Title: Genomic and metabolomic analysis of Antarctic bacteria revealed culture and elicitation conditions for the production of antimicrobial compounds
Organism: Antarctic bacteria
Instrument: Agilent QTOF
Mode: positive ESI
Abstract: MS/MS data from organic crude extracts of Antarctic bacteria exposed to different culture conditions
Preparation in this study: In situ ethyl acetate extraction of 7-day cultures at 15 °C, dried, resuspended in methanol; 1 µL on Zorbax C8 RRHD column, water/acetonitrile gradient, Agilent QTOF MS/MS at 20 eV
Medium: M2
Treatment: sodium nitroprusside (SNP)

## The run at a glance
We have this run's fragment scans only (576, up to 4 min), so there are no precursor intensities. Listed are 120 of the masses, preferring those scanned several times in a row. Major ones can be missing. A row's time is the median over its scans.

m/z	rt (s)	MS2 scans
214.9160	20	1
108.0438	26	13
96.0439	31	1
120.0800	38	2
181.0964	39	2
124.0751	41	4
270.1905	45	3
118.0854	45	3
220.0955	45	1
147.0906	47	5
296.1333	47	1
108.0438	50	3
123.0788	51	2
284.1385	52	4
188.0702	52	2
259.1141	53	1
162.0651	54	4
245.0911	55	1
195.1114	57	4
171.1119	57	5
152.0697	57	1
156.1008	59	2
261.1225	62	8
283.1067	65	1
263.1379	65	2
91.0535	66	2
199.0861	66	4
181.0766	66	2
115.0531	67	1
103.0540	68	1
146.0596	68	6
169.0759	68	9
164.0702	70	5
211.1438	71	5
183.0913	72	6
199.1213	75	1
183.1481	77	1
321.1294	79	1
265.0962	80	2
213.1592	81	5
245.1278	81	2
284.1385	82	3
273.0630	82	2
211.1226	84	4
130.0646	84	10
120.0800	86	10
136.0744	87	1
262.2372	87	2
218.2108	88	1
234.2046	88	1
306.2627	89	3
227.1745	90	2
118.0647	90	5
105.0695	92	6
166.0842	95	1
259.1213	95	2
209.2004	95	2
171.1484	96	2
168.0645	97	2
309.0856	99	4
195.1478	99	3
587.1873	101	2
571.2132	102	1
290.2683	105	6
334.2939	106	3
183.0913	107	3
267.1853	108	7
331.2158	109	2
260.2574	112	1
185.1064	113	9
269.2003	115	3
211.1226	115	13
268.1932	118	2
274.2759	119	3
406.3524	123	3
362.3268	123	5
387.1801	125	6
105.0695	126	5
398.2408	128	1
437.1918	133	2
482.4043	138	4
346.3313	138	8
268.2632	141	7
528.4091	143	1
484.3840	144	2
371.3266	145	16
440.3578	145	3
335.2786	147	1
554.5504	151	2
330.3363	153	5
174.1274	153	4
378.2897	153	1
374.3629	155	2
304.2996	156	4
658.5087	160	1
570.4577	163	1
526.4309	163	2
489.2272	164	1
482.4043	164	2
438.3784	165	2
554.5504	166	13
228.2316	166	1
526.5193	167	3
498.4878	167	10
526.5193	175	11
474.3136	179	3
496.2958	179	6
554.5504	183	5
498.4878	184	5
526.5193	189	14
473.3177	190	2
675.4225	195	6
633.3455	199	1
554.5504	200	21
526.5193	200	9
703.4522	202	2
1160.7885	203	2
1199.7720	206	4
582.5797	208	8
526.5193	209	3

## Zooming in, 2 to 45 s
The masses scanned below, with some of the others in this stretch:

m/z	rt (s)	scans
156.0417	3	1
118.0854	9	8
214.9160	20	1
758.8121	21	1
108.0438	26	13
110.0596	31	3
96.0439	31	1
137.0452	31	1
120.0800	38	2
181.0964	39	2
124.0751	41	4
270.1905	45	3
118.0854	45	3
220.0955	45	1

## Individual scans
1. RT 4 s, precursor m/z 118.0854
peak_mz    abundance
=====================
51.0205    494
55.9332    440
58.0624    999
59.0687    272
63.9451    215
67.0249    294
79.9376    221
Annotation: Ion formula C5H12NO2+; adduct and structure open. This scan alone may not settle the call. Some main peaks are unassigned, so the spectrum may be mixed.

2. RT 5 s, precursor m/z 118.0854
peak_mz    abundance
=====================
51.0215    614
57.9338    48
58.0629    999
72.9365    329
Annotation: Ion formula C5H12NO2+; adduct and structure open. Some main peaks are unassigned, so the spectrum may be mixed.

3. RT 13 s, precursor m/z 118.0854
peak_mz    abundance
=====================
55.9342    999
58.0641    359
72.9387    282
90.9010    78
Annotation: Tentative composition C5H12NO2+. Some main peaks are unassigned, so the spectrum may be mixed.

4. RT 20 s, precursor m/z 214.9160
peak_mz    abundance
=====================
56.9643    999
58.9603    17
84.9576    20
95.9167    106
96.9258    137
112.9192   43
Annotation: Likely inorganic or metal-containing ion.

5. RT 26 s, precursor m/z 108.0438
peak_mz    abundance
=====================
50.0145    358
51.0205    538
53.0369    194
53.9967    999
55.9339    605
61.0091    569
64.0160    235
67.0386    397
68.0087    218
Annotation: Ion formula C6H6NO+; adduct and structure open. This scan alone may not settle the call. Some main peaks are unassigned, so the spectrum may be mixed.

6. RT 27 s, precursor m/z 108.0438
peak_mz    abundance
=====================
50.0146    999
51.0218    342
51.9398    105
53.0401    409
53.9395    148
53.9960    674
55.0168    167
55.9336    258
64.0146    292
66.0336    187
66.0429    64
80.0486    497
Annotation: Ion C6H6NO+, likely [M+H]+ of C6H5NO; structure open.
Peak assignments: m/z 80.0486 C5H6N+ (CO lost); m/z 66.0336 C4H4N+ (C2H2O lost); m/z 55.0168 C3H3O+ (C3H3N lost); m/z 53.9960 C2NO+ (C4H6 lost); m/z 51.0218 C4H3+ (C2H3NO lost)

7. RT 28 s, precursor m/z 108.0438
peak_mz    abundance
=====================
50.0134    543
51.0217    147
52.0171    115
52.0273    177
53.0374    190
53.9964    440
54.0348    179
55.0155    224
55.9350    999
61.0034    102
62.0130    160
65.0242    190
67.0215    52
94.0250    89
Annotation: Ion C6H6NO+, likely [M+H]+ of C6H5NO; structure open.

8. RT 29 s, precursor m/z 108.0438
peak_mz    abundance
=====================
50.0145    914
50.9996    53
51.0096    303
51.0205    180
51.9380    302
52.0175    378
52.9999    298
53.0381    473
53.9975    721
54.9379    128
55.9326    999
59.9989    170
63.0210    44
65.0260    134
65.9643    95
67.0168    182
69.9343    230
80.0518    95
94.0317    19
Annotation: Ion C6H6NO+, likely [M+H]+ of C6H5NO; structure open.
Possible structures for C6H5NO [M+H]+ (probability): Pyridine-3-carbaldehyde, O=Cc1cccnc1, p=0.17; none of these, p=0.83
Peak assignments: m/z 67.0168 C4H3O+ (C2H3N lost); m/z 53.9975 C2NO+ (C4H6 lost); m/z 53.0381 C4H5+ (C2HNO lost); m/z 52.0175 C3H2N+ (C3H4O lost)

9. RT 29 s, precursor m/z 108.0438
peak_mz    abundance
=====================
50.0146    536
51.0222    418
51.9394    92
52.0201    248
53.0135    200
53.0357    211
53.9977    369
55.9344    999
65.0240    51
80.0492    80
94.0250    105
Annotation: Ion C6H6NO+, likely [M+H]+ of C6H5NO; structure open. Some main peaks are unassigned, so the spectrum may be mixed.

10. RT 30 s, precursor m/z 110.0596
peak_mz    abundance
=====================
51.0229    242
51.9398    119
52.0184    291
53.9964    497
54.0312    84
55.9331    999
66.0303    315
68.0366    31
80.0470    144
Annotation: Ion C6H8NO+, likely [M+H]+ of C6H7NO; structure open. Some main peaks are unassigned, so the spectrum may be mixed.

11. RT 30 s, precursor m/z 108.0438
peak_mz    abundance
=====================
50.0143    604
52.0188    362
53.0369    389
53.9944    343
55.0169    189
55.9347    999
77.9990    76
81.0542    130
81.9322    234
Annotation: Ion C6H6NO+, likely [M+H]+ of C6H5NO; structure open. Some main peaks are unassigned, so the spectrum may be mixed.

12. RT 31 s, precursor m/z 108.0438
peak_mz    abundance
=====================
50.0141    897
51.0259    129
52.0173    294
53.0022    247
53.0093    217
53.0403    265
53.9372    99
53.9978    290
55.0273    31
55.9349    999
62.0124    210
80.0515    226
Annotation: Ion C6H6NO+, likely [M+H]+ of C6H5NO; structure open.

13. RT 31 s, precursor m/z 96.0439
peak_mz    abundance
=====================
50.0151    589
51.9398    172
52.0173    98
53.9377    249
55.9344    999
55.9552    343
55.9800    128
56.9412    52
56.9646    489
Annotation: Tentative composition C5H6NO+. Some main peaks are unassigned, so the spectrum may be mixed.

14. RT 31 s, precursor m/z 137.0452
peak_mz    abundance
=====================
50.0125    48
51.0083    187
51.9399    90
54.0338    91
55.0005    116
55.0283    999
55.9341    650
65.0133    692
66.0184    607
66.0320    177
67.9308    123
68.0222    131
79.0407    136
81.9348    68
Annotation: Ion C5H5N4O+, likely [M+H]+ of C5H4N4O; structure open.

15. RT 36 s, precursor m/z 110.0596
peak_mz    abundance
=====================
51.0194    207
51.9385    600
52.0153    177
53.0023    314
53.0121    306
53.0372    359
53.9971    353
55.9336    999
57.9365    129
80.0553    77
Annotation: Ion formula C6H8NO+; adduct and structure open. This scan alone may not settle the call. Some main peaks are unassigned, so the spectrum may be mixed.

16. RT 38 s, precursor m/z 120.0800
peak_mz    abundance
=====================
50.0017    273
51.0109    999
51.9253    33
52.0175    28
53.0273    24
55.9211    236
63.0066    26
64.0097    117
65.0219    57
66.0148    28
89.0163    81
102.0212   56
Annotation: Ion formula C8H10N+; adduct and structure open.
Peak assignments: m/z 50.0017 C3N+ (C5H10 lost)

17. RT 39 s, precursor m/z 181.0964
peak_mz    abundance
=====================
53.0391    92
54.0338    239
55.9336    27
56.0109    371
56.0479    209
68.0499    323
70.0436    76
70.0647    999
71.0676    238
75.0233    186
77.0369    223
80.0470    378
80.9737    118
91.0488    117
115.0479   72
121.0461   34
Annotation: Ion formula C9H13N2O2+; adduct and structure open.
Peak assignments: m/z 91.0488 C2H7N2O2+ (C7H6 lost); m/z 77.0369 C6H5+; m/z 70.0647 C4H8N+; m/z 68.0499 C4H6N+; m/z 56.0479 C3H6N+; m/z 54.0338 C3H4N+; m/z 53.0391 C4H5+

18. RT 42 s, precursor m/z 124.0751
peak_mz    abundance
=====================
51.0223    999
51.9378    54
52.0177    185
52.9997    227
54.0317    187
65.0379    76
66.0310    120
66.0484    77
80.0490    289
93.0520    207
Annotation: [M+H]+ of C7H9NO; best candidate, uncertain: 2-(Pyridin-2-yl)ethanol, OCCc1ccccn1.
Possible structures for C7H9NO [M+H]+ (probability): 2-(Pyridin-2-yl)ethanol, OCCc1ccccn1, p=0.53; none of these, p=0.47
Peak assignments: m/z 80.0490 C5H6N+ (C2H4O lost); m/z 65.0379 C5H5+ (C2H5NO lost); m/z 52.0177 C3H2N+ (C4H8O lost); m/z 51.0223 C4H3+ (C3H7NO lost)

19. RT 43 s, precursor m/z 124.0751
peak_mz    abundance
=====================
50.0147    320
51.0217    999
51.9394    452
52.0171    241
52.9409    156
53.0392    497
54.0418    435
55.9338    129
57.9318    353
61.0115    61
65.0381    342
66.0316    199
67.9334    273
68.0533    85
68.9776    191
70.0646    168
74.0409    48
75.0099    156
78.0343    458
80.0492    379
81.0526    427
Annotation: Ion C7H10NO+, likely [M+H]+ of C7H9NO; structure open.
Possible structures for C7H9NO [M+H]+ (probability): 2-(Pyridin-2-yl)ethanol, OCCc1ccccn1, p=0.30; 3-(2H-pyrrol-2-yl)prop-1-en-2-ol, C=C(O)CC1C=CC=N1, p=0.04; none of these, p=0.66
Peak assignments: m/z 80.0492 C5H6N+ (C2H4O lost); m/z 78.0343 C5H4N+ (C2H6O lost); m/z 70.0646 C4H8N+ (C3H2O lost); m/z 65.0381 C5H5+ (C2H5NO lost); m/z 53.0392 C4H5+ (C3H5NO lost); m/z 52.0171 C3H2N+ (C4H8O lost); m/z 51.0217 C4H3+ (C3H7NO lost)

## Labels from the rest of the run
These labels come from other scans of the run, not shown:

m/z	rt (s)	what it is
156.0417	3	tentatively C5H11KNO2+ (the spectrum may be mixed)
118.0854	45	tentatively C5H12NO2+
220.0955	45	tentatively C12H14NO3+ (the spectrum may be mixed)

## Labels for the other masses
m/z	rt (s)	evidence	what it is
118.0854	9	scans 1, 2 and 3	probably C5H12NO2+ (the spectrum may be mixed)
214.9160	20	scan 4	probably an inorganic or metal-containing ion
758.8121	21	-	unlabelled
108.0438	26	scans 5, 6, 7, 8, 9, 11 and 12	probably C6H5NO [M+H]+
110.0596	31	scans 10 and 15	probably C6H7NO [M+H]+ (the spectrum may be mixed)
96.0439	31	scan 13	tentatively C5H6NO+ (the spectrum may be mixed)
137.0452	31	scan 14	probably C5H4N4O [M+H]+
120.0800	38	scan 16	C8H10N+
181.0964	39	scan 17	C9H13N2O2+
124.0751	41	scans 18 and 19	tentatively 2-(Pyridin-2-yl)ethanol, C7H9NO [M+H]+
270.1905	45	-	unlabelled